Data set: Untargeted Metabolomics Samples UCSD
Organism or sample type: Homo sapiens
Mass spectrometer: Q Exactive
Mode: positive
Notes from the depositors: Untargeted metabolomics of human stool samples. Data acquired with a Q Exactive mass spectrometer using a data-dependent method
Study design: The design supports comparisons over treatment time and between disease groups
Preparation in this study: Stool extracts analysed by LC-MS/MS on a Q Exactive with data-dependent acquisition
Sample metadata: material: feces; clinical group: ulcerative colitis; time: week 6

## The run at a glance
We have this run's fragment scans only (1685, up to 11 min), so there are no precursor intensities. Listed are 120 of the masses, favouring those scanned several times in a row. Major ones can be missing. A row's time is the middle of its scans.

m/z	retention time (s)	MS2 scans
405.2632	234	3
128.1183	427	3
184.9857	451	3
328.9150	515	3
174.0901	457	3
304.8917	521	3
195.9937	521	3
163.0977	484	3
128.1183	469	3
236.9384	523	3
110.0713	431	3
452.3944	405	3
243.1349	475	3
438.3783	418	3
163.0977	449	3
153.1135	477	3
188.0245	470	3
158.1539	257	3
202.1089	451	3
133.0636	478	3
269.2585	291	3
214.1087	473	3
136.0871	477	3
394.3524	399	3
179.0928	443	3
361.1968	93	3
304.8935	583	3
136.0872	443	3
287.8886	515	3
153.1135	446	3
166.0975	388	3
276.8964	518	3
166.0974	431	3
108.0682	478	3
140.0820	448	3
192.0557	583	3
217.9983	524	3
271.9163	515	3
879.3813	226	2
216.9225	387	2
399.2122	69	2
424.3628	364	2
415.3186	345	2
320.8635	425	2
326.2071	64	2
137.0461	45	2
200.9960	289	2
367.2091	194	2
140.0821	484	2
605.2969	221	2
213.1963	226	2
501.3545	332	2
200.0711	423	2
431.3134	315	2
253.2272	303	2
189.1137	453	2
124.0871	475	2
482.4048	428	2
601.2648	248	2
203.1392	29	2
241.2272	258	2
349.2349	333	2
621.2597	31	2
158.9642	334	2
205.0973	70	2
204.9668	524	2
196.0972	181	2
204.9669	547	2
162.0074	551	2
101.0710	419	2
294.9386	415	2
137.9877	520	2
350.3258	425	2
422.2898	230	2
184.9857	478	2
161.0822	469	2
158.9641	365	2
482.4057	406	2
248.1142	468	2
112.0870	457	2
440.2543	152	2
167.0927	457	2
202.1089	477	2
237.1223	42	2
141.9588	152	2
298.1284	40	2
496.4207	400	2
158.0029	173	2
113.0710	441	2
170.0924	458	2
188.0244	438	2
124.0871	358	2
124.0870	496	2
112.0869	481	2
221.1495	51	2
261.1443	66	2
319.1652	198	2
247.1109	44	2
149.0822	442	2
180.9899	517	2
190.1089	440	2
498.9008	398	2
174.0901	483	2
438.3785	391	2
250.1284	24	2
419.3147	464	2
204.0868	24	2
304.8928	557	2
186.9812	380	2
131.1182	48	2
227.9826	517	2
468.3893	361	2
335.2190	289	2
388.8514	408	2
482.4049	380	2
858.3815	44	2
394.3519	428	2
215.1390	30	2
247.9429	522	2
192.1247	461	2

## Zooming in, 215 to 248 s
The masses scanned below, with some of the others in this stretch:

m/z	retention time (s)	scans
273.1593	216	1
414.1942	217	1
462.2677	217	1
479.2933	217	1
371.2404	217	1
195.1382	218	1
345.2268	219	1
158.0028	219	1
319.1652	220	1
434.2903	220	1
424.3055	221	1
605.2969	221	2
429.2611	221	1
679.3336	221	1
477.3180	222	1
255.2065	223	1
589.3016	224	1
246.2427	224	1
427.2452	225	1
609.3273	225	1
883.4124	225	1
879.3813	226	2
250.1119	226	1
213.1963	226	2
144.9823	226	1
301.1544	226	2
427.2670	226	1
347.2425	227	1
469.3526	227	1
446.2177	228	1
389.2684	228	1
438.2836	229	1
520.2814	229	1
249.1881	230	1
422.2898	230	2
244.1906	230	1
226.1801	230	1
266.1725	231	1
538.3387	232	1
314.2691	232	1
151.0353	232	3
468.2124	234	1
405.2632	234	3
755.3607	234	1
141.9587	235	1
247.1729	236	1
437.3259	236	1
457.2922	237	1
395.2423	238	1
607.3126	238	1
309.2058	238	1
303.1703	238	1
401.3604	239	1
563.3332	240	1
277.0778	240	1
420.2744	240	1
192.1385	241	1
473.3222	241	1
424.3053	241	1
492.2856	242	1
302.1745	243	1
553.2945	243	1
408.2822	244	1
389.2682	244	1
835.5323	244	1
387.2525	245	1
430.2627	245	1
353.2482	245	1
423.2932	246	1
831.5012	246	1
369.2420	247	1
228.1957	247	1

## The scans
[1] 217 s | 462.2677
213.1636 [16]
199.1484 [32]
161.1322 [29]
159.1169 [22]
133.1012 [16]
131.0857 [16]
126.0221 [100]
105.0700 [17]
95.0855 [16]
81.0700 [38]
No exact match. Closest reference: (((7a,12b)-7,12-dihydroxy-24-oxocholan-24-yl)amino)ethanesulfonic acid, CC(CCC(=O)NCCS(=O)(=O)O)C1CCC2C3C(O)CC4CCCCC4(C)C3CC(O)C12C ([M+H-2H2O]+ 464.2829), shifted by -2.0157 (-H2). (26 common, 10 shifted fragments) That gives C26H40NO4S+. Treat the relationship as a lead only.
Fragment ions: 81.0700 = C6H9+ | 95.0855 = C7H11+ | 105.0700 = C8H9+ | 126.0221 = C2H8NO3S+ | 131.0857 = C10H11+ | 133.1012 = C10H13+ | 159.1169 = C12H15+ | 161.1322 = C12H17+ | 199.1484 = C15H19+ | 213.1636 = C16H21+

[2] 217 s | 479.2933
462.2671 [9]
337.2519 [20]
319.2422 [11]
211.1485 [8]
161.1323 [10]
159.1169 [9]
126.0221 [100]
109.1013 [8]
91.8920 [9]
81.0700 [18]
Formula only (level 4): ion C26H43N2O4S+; adduct uncertain.
Fragment ions: 81.0700 = C6H9+ | 109.1013 = C8H13+ | 126.0221 = C2H8NO3S+ | 159.1169 = C12H15+ | 161.1323 = C12H17+ | 211.1485 = C16H19+ | 462.2671 = C26H40NO4S+ loss of NH3

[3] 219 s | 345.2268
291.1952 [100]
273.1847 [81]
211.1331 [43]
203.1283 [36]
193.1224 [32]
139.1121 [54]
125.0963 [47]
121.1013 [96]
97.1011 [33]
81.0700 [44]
C18H33O6+; most likely C18H32O6 as [M+H]+. No structure assigned.
Fragment ions: 81.0700 = C6H9+ | 97.1011 = C7H13+ | 121.1013 = C9H13+ | 125.0963 = C8H13O+ | 139.1121 = C9H15O+ | 203.1283 = C10H19O4+ | 211.1331 = C12H19O3+ | 273.1847 = C18H25O2+ | 291.1952 = C18H27O3+ loss of 3 H2O
Ranked candidates for C18H32O6 [M+H]+: delta14-9-PhytoF, CCC(O)C=CC(O)C1CC(O)C(CCCCCCCC(=O)O)O1 0.13 | FA 18:2+4O, CCC(O)C1CC(O)C(C=CC(O)CCCCCCCC(=O)O)O1 0.08 | delta10-13-PhytoF, CCC1OC(C(O)C=CC(O)CCCCCCCC(=O)O)CC1O 0.06 | delta14-10-PhytoF, CCC(O)C=CC1OC(C(O)CCCCCCCC(=O)O)CC1O 0.04 | none of these 0.69

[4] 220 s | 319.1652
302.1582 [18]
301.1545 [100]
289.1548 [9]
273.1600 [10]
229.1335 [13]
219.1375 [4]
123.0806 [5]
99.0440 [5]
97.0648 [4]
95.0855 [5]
C17H23N2O4+; most likely C17H22N2O4 as [M+H]+. No structure assigned.
Fragment ions: 95.0855 = C7H11+ | 97.0648 = C6H9O+ | 99.0440 = C5H7O2+ | 123.0806 = C8H11O+ | 219.1375 = C14H19O2+ | 229.1335 = C14H17N2O+ loss of C3H6O3 | 273.1600 = C16H21N2O2+ loss of CH2O2 | 289.1548 = C16H21N2O3+ loss of CH2O | 301.1545 = C17H21N2O3+ loss of H2O

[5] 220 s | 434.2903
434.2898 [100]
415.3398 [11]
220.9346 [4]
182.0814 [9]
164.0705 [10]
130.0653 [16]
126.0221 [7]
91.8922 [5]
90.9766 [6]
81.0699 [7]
Best ion formula, uncertain: C25H40NO5+.
Fragment ions: 81.0699 = C6H9+ | 130.0653 = C9H8N+ | 164.0705 = C9H10NO2+ | 182.0814 = C9H12NO3+ | 434.2898 = C25H40NO5+ (precursor)
Ranked candidates for C25H36O5 [M+NH4]+: manoalide, CC(=CCCC1=CCC(C2=CC(=O)OC2O)OC1O)CCC1=C(C)CCCC1(C)C 0.22 | none of these 0.78

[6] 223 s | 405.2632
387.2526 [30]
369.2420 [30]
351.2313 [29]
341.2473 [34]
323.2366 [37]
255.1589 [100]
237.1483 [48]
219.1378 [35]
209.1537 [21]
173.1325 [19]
Ion formula C24H37O5+; adduct and structure open. Class: Steroids and steroid derivatives.
Fragment ions: 173.1325 = C13H17+ | 209.1537 = C13H21O2+ | 219.1378 = C14H19O2+ | 237.1483 = C14H21O3+ | 255.1589 = C14H23O4+ | 323.2366 = C23H31O+ | 341.2473 = C23H33O2+ loss of CH2O2 + H2O | 351.2313 = C24H31O2+ loss of 3 H2O | 369.2420 = C24H33O3+ loss of 2 H2O | 387.2526 = C24H35O4+ loss of H2O

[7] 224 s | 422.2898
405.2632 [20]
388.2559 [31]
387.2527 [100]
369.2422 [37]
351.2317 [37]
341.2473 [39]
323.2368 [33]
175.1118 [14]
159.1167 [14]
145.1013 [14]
Tentatively 3a-7,12-diketo-cholanic-acid, CC(CCC(=O)O)C1CCC2C3C(=O)CC4CC(O)CCC4(C)C3CC(=O)C12C or a related isomer (C24H36O5, [M+NH4]+). Class: Steroids and steroid derivatives.
Fragment ions: 145.1013 = C11H13+ | 159.1167 = C12H15+ | 175.1118 = C12H15O+ | 323.2368 = C23H31O+ | 341.2473 = C23H33O2+ | 351.2317 = C24H31O2+ | 369.2422 = C24H33O3+ loss of 2 H2O + NH3 | 387.2527 = C24H35O4+ loss of H2O + NH3 | 405.2632 = C24H37O5+ loss of NH3
Ranked candidates for C24H36O5 [M+NH4]+: 3a-7,12-diketo-cholanic-acid, CC(CCC(=O)O)C1CCC2C3C(=O)CC4CC(O)CCC4(C)C3CC(=O)C12C 0.33 | 3alpha-Hydroxy-1,7-dioxo-5beta-cholan-24-oic Acid, CC(CCC(=O)O)C1CCC2C3C(=O)CC4CC(O)CC(=O)C4(C)C3CCC12C 0.05 | CC(CCC(=O)O)C1CCC2C3CC(=O)C4CC(=O)CCC4(C)C3CC(O)C12C 0.03 | none of these 0.59

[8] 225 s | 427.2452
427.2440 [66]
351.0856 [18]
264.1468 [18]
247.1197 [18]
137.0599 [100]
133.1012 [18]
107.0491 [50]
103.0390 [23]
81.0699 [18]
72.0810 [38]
Appears at about the same time as scan 7, and together they fit one molecule, C24H36O5, as [M+NH4]+ there and [M+Na]+ here. Tentatively 3a-7,12-diketo-cholanic-acid, CC(CCC(=O)O)C1CCC2C3C(=O)CC4CC(O)CCC4(C)C3CC(=O)C12C or a related isomer (C24H36O5, [M+Na]+). Class: Steroids and steroid derivatives. Another ion of the same compound would help confirm this.
Fragment ions: 81.0699 = C6H9+ | 103.0390 = C4H7O3+ | 107.0491 = C7H7O+ | 133.1012 = C10H13+ | 137.0599 = C8H9O2+ | 427.2440 = C24H36NaO5+ (precursor)

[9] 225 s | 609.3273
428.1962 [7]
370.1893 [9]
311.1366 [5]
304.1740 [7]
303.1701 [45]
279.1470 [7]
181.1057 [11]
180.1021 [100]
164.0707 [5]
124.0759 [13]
C33H45N4O7+; most likely C33H44N4O7 as [M+H]+. No structure assigned. Class: Tetrapyrroles and derivatives.
Fragment ions: 124.0759 = C7H10NO+ | 164.0707 = C9H10NO2+ | 180.1021 = C10H14NO2+ | 303.1701 = C17H23N2O3+

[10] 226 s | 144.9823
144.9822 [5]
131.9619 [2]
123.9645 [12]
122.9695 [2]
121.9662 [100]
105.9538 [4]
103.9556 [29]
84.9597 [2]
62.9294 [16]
Reads as inorganic or metal-containing ion.

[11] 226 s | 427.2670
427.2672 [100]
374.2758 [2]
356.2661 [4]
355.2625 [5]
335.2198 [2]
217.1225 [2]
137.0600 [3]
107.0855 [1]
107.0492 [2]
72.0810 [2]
Ion formula C21H40NaO7+; adduct and structure open. Class: Fatty Acyls. Another ion of the same compound would help confirm this.
Fragment ions: 107.0492 = C7H7O+ | 107.0855 = C8H11+ | 137.0600 = C8H9O2+ | 217.1225 = C14H17O2+ | 335.2198 = C18H32NaO4+ loss of C3H8O3 | 427.2672 = C21H40NaO7+ (precursor)

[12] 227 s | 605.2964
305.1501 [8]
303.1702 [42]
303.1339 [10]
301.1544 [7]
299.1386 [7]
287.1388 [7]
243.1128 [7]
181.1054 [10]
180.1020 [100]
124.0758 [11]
Ion formula C33H41N4O7+; adduct and structure open. Class: Tetrapyrroles and derivatives.
Fragment ions: 124.0758 = C7H10NO+ | 180.1020 = C10H14NO2+ | 243.1128 = C14H15N2O2+ | 287.1388 = C16H19N2O3+ | 299.1386 = C17H19N2O3+ | 301.1544 = C17H21N2O3+ | 303.1339 = C16H19N2O4+ | 303.1702 = C17H23N2O3+ | 305.1501 = C16H21N2O4+

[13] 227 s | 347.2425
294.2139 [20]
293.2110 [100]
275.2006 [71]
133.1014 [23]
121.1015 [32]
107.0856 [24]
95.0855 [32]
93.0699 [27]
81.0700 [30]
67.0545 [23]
C18H35O6+; most likely C18H34O6 as [M+H]+. No structure assigned. Class: Fatty Acyls.
Fragment ions: 67.0545 = C5H7+ | 81.0700 = C6H9+ | 93.0699 = C7H9+ | 95.0855 = C7H11+ | 107.0856 = C8H11+ | 121.1015 = C9H13+ | 133.1014 = C10H13+ | 275.2006 = C18H27O2+ | 293.2110 = C18H29O3+ loss of 3 H2O

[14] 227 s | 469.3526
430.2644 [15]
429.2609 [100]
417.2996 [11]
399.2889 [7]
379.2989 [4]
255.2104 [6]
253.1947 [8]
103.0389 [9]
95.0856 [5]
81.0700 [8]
Ion formula C27H49O6+; adduct and structure open. A better scan would help confirm this. Much of the strong signal is not assigned to this ion.

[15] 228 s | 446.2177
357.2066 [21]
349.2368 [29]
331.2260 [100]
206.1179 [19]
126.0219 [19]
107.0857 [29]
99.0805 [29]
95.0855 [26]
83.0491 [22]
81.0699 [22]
Small ions: 107.0857 C8H11+, 99.0805 C6H11O+, 95.0855 C7H11+, 83.0491 C5H7O+, 81.0699 C6H9+.

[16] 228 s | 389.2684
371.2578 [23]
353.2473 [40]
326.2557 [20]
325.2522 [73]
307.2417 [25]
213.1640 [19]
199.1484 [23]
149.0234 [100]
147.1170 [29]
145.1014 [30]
Ion formula C24H37O4+; adduct and structure open. Class: Steroids and steroid derivatives.
Fragment ions: 145.1014 = C11H13+ | 147.1170 = C11H15+ | 149.0234 = C8H5O3+ | 199.1484 = C15H19+ | 213.1640 = C16H21+ | 307.2417 = C23H31+ | 325.2522 = C23H33O+ loss of CH2O2 + H2O | 353.2473 = C24H33O2+ loss of 2 H2O | 371.2578 = C24H35O3+ loss of H2O

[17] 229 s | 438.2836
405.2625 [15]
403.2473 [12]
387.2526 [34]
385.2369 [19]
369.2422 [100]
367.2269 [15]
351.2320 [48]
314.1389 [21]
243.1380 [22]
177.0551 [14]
Precursor loses H2O + NH3 to 403.2473. Ranked ion formulas (unconfirmed): C24H40NO6+ 0.20.

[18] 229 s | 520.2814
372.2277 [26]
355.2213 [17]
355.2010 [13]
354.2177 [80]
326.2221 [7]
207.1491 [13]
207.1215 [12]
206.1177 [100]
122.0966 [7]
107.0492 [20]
Small ions: 122.0966 C8H12N+, 107.0492 C7H7O+.

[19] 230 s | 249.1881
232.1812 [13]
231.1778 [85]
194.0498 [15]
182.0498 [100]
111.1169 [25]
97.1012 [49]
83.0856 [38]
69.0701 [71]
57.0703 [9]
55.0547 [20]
C13H29O2S+; most likely C13H28O2S as [M+H]+. No structure assigned.
Fragment ions: 55.0547 = C4H7+ | 57.0703 = C4H9+ | 69.0701 = C5H9+ | 83.0856 = C6H11+ | 97.1012 = C7H13+ | 111.1169 = C8H15+ | 231.1778 = C13H27OS+ loss of H2O

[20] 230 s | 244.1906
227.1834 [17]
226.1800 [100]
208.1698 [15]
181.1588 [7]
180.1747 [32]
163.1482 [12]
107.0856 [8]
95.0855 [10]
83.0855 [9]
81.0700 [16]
C13H26NO3+; most likely C13H25NO3 as [M+H]+. No structure assigned.
Fragment ions: 81.0700 = C6H9+ | 83.0855 = C6H11+ | 95.0855 = C7H11+ | 107.0856 = C8H11+ | 163.1482 = C12H19+ | 180.1747 = C12H22N+ loss of CH2O2 + H2O | 181.1588 = C12H21O+ loss of CH5NO2 | 208.1698 = C13H22NO+ loss of 2 H2O | 226.1800 = C13H24NO2+ loss of H2O
Ranked candidates for C13H25NO3 [M+H]+: 13-amino-13-oxotridecanoic acid, NC(=O)CCCCCCCCCCCC(=O)O (in silico) 0.21 | none of these 0.79

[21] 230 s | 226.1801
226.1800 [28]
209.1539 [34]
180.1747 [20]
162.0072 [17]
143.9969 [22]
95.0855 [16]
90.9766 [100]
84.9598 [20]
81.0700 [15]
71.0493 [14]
Best ion formula, uncertain: C13H24NO2+.

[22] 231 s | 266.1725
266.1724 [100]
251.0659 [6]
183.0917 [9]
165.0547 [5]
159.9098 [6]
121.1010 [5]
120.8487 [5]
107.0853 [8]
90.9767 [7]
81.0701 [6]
Comes out with scan 20, and the two masses fit one molecule, C13H25NO3, as [M+H]+ there and [M+Na]+ here. That would make the ion C13H25NNaO3+.

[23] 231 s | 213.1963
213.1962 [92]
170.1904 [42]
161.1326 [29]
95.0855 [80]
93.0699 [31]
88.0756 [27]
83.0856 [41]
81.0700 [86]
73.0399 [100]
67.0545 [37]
C12H25N2O+; most likely C12H24N2O as [M+H]+. No structure assigned.
Fragment ions: 67.0545 = C5H7+ | 73.0399 = C2H5N2O+ | 81.0700 = C6H9+ | 83.0856 = C6H11+ | 88.0756 = C4H10NO+ | 93.0699 = C7H9+ | 95.0855 = C7H11+ | 170.1904 = C11H24N+ loss of HNCO | 213.1962 = C12H25N2O+ (precursor)
Ranked candidates for C12H24N2O [M+H]+: C=CCCCCCCCCCNC(N)=O (in silico) 0.20 | none of these 0.80

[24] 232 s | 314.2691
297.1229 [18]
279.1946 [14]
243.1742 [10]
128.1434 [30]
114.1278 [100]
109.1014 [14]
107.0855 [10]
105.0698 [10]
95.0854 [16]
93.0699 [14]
Best ion formula, uncertain: C18H36NO3+.
Fragment ions: 93.0699 = C7H9+ | 95.0854 = C7H11+ | 105.0698 = C8H9+ | 107.0855 = C8H11+ | 109.1014 = C8H13+ | 114.1278 = C7H16N+ | 128.1434 = C8H18N+

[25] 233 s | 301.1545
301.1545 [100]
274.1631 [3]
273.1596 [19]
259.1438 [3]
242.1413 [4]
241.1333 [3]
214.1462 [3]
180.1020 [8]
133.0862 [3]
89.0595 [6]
Ion formula C17H21N2O3+; adduct and structure open.
Fragment ions: 180.1020 = C10H14NO2+ | 214.1462 = C14H18N2+• | 241.1333 = C15H17N2O+ loss of C2H4O2 | 242.1413 = C15H18N2O+• | 259.1438 = C15H19N2O2+ loss of C2H2O | 273.1596 = C16H21N2O2+ loss of CO | 301.1545 = C17H21N2O3+ (precursor)

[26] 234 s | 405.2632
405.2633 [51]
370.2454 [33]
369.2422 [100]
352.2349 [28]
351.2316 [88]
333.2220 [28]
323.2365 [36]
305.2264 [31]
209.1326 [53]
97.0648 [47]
Comes out with scan 7, and the two masses fit one molecule, C24H36O5, as [M+NH4]+ there and [M+H]+ here. The ion is then C24H37O5+.
Fragment ions: 97.0648 = C6H9O+ | 209.1326 = C16H17+ | 305.2264 = C23H29+ | 323.2365 = C23H31O+ | 333.2220 = C24H29O+ | 351.2316 = C24H31O2+ loss of 3 H2O | 369.2422 = C24H33O3+ loss of 2 H2O | 405.2633 = C24H37O5+ (precursor)

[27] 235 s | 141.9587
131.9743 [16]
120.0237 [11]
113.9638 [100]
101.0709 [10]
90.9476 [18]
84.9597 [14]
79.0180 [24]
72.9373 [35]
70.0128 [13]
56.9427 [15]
Reads as inorganic or metal-containing ion.

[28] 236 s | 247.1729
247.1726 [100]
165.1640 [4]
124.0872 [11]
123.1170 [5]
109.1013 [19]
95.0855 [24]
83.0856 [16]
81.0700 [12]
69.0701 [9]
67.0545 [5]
Small ions: 83.0856 C6H11+, 69.0701 C5H9+. Ranked ion formulas (unconfirmed): C13H27O2S+ 0.40.

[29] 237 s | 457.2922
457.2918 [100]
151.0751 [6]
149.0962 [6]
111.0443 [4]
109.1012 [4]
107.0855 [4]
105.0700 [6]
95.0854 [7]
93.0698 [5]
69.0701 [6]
C26H42NaO5+; most likely C26H42O5 as [M+Na]+. No structure assigned.
Fragment ions: 69.0701 = C5H9+ | 93.0698 = C7H9+ | 95.0854 = C7H11+ | 105.0700 = C8H9+ | 107.0855 = C8H11+ | 109.1012 = C8H13+ | 111.0443 = C6H7O2+ | 149.0962 = C10H13O+ | 151.0751 = C9H11O2+ | 457.2918 = C26H42NaO5+ (precursor)
Ranked candidates for C26H42O5 [M+Na]+: CC(=O)OC1CCC2(C)C(CCC3C2CC(O)C2(C)C(C(C)CCC(=O)O)CCC32)C1 0.22 | none of these 0.78

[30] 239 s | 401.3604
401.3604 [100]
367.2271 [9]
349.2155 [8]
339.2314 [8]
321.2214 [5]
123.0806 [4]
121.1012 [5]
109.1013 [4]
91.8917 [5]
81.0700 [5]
Small ions: 123.0806 C8H11O+, 121.1012 C9H13+, 109.1013 C8H13+, 81.0700 C6H9+.

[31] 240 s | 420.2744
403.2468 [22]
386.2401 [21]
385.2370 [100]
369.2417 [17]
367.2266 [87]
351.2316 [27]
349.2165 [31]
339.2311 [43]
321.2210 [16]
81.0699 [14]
[M+NH4]+ of C24H34O5; probably Dehydrocholic acid, CC(CCC(=O)O)C1CCC2C3C(=O)CC4CC(=O)CCC4(C)C3CC(=O)C12C or a near isomer. Class: Steroids and steroid derivatives.
Fragment ions: 81.0699 = C6H9+ | 321.2210 = C23H29O+ | 339.2311 = C23H31O2+ | 349.2165 = C24H29O2+ | 367.2266 = C24H31O3+ loss of 2 H2O + NH3 | 385.2370 = C24H33O4+ loss of H2O + NH3
Ranked candidates for C24H34O5 [M+NH4]+: Dehydrocholic acid, CC(CCC(=O)O)C1CCC2C3C(=O)CC4CC(=O)CCC4(C)C3CC(=O)C12C 0.34 | CC(CCC(=O)O)C1CCC2C3CC(=O)C4CC(=O)CCC4(C)C3CC(=O)C12C 0.17 | 3,12,15-Trioxo-5beta-cholan-24-oic Acid, CC(CCC(=O)O)C1CC(=O)C2C3CCC4CC(=O)CCC4(C)C3CC(=O)C12C 0.08 | CC12C(=O)CC3C(C(=O)CC4(C)CC(=O)CCC34C)C1CCC2CCCC(=O)O 0.04 | none of these 0.37

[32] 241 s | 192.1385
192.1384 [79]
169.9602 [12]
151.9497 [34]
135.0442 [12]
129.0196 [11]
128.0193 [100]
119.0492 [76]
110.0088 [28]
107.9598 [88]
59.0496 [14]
Ion formula C12H18NO+; adduct and structure open. A better scan would help confirm this. Much of the strong signal is not assigned to this ion.

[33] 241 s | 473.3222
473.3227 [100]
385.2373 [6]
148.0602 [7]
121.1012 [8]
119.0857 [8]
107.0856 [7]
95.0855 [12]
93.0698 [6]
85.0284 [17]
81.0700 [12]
Best ion formula, uncertain: C27H46NaO5+. Another ion of the same compound would help confirm this.
Fragment ions: 81.0700 = C6H9+ | 85.0284 = C4H5O2+ | 93.0698 = C7H9+ | 95.0855 = C7H11+ | 107.0856 = C8H11+ | 119.0857 = C9H11+ | 121.1012 = C9H13+ | 473.3227 = C27H46NaO5+ (precursor)

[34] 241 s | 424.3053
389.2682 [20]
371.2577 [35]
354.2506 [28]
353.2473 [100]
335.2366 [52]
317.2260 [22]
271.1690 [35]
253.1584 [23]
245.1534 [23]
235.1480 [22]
Tentatively 7-Ketodeoxycholic acid, CC(CCC(=O)O)C1CCC2C3C(=O)CC4CC(O)CCC4(C)C3CC(O)C12C (C24H38O5, [M+NH4]+). Class: Steroids and steroid derivatives.
Fragment ions: 335.2366 = C24H31O+ | 353.2473 = C24H33O2+ | 371.2577 = C24H35O3+ loss of 2 H2O + NH3 | 389.2682 = C24H37O4+ loss of H2O + NH3
Ranked candidates for C24H38O5 [M+NH4]+: 7-Ketodeoxycholic acid, CC(CCC(=O)O)C1CCC2C3C(=O)CC4CC(O)CCC4(C)C3CC(O)C12C 0.67 | none of these 0.33

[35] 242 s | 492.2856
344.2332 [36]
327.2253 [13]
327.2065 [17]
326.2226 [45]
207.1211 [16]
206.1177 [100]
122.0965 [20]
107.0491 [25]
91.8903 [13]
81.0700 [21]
Ranked ion formulas (unconfirmed): C29H38N3O4+ 0.52. Top candidate: [M+H]+ of C29H37N3O4. Assuming C29H38N3O4+: assigned product ions: 344.2332 C20H30N3O2+, 327.2065 C20H27N2O2+, 326.2226 C20H28N3O+, 206.1177 C12H16NO2+, 122.0965 C8H12N+, 107.0491 C7H7O+, 81.0700 C6H9+.

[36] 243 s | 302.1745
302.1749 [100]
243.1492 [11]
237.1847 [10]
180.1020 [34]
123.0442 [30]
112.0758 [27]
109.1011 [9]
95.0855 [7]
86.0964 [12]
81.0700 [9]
C18H24NO3+; most likely C18H23NO3 as [M+H]+. No structure assigned.
Fragment ions: 81.0700 = C6H9+ | 86.0964 = C5H12N+ | 95.0855 = C7H11+ | 109.1011 = C8H13+ | 112.0758 = C6H10NO+ | 123.0442 = C7H7O2+ | 180.1020 = C10H14NO2+ | 302.1749 = C18H24NO3+ (precursor)
Ranked candidates for C18H23NO3 [M+H]+: O=C(C=CC=CCCc1ccc(O)c(O)c1)N1CCCCC1 (in silico) 0.21 | none of these 0.79

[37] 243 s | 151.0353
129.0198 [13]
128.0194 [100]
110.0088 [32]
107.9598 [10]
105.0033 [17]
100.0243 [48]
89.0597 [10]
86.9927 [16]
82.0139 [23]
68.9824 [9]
Likely magnesium adduct ion: MgC5H7N2O2+.

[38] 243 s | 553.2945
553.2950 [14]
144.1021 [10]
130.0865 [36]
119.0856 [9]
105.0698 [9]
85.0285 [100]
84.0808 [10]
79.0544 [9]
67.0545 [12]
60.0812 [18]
Best ion formula, uncertain: C28H45N2O7S+. Another ion of the same compound would help confirm this.
Fragment ions: 60.0812 = C3H10N+ | 67.0545 = C5H7+ | 79.0544 = C6H7+ | 84.0808 = C5H10N+ | 85.0285 = C4H5O2+ | 105.0698 = C8H9+ | 119.0856 = C9H11+ | 130.0865 = C6H12NO2+ | 144.1021 = C7H14NO2+ | 553.2950 = C28H45N2O7S+ (precursor)

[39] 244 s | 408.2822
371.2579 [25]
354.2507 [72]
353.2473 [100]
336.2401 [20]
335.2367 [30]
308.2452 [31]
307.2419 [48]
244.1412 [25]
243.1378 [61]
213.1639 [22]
Best ion formula, uncertain: C24H39O5+. Class: Steroids and steroid derivatives. The selected precursor is its M+1 isotope peak.

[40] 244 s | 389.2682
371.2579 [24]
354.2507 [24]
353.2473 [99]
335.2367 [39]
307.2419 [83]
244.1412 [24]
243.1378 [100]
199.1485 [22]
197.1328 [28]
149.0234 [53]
Elutes with scan 34, and together they fit one molecule, C24H38O5, as [M+NH4]+ there and [M+H-H2O]+ here. So this ion is probably C24H37O4+.
Fragment ions: 149.0234 = C8H5O3+ | 197.1328 = C15H17+ | 199.1485 = C15H19+ | 243.1378 = C16H19O2+ | 307.2419 = C23H31+ | 335.2367 = C24H31O+ loss of 3 H2O | 353.2473 = C24H33O2+ loss of 2 H2O | 371.2579 = C24H35O3+ loss of H2O

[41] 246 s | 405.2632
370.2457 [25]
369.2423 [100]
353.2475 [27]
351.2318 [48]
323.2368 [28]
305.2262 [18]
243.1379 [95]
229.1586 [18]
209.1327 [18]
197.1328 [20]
This mass peaks at the same time as that of scan 7, and together they fit one molecule, C24H36O5, as [M+NH4]+ there and [M+H]+ here. So this ion is probably C24H37O5+.
Fragment ions: 197.1328 = C15H17+ | 209.1327 = C16H17+ | 229.1586 = C16H21O+ | 243.1379 = C16H19O2+ | 305.2262 = C23H29+ | 323.2368 = C23H31O+ | 351.2318 = C24H31O2+ loss of 3 H2O | 369.2423 = C24H33O3+ loss of 2 H2O

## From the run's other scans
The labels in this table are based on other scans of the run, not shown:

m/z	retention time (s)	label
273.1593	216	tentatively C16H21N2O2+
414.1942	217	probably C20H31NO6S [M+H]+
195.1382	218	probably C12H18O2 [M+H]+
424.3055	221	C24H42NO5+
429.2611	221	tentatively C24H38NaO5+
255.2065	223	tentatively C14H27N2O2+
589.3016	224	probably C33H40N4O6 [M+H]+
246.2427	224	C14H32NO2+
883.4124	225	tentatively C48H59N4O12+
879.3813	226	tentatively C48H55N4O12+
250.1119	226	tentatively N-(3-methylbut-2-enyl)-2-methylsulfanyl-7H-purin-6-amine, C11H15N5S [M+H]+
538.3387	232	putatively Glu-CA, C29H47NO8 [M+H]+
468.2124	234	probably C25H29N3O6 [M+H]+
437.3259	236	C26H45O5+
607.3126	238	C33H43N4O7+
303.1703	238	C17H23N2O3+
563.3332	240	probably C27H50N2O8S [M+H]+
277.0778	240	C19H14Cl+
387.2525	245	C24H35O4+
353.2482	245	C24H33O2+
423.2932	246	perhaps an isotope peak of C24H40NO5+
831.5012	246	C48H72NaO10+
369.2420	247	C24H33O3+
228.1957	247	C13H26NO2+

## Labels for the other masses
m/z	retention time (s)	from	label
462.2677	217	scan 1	C26H40NO4S+
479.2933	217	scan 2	C26H43N2O4S+
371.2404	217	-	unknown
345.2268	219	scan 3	probably C18H32O6 [M+H]+
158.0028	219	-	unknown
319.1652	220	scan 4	probably C17H22N2O4 [M+H]+
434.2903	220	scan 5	tentatively C25H40NO5+
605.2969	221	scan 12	C33H41N4O7+
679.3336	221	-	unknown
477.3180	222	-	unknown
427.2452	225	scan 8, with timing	probably [M+Na]+ of the molecule that gives 422.2898 (tentatively 3a-7,12-diketo-cholanic-acid or an isomer)
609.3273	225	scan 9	probably C33H44N4O7 [M+H]+
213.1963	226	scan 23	probably C12H24N2O [M+H]+
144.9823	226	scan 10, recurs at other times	probably an inorganic or metal-containing ion (perhaps background, or a peak's tail)
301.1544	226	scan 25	C17H21N2O3+
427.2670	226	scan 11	probably C21H40NaO7+
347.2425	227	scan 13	probably C18H34O6 [M+H]+
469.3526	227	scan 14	probably C27H49O6+ (the spectrum may be mixed)
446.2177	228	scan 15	unknown
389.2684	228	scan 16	C24H37O4+
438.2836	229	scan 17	unknown
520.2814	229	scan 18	unknown
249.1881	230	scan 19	probably C13H28O2S [M+H]+
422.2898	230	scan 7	tentatively 3a-7,12-diketo-cholanic-acid or an isomer, C24H36O5 [M+NH4]+
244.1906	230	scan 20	probably C13H25NO3 [M+H]+
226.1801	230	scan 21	tentatively C13H24NO2+
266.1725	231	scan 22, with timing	probably [M+Na]+ of the molecule that gives 244.1906 (C13H25NO3)
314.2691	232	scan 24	tentatively C18H36NO3+
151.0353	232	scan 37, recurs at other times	probably a magnesium adduct ion (perhaps background, or a peak's tail)
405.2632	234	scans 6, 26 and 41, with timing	probably [M+H]+ of the molecule that gives 422.2898 (tentatively 3a-7,12-diketo-cholanic-acid or an isomer)
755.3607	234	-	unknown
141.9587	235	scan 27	probably an inorganic or metal-containing ion
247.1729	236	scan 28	unknown
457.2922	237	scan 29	probably C26H42O5 [M+Na]+
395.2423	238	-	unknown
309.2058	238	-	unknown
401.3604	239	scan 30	unknown
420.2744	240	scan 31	likely Dehydrocholic acid or an isomer, C24H34O5 [M+NH4]+
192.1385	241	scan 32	probably C12H18NO+ (the spectrum may be mixed)
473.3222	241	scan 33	tentatively C27H46NaO5+
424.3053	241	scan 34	tentatively 7-Ketodeoxycholic acid, C24H38O5 [M+NH4]+
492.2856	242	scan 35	unknown
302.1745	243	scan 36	probably C18H23NO3 [M+H]+
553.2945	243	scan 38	tentatively C28H45N2O7S+
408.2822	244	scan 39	perhaps an isotope peak of C24H39O5+
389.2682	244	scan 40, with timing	probably [M+H-H2O]+ of the molecule that gives 424.3053 (tentatively 7-Ketodeoxycholic acid)
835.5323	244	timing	probably [2M+Na]+ of the molecule that gives 424.3053 (tentatively 7-Ketodeoxycholic acid)
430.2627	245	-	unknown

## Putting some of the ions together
- At 230 s, 3 masses probably come from one molecule, tentatively 3a-7,12-diketo-cholanic-acid or an isomer (C24H36O5): 422.2898 [M+NH4]+, 405.2632 [M+H]+ and 427.2452 [M+Na]+.
- At 230 s, 2 masses probably come from one molecule, C13H25NO3: 244.1906 [M+H]+ and 266.1725 [M+Na]+.
- At 241 s, 3 masses probably come from one molecule, tentatively 7-Ketodeoxycholic acid (C24H38O5): 424.3053 [M+NH4]+, 389.2682 [M+H-H2O]+ and 835.5323 [2M+Na]+.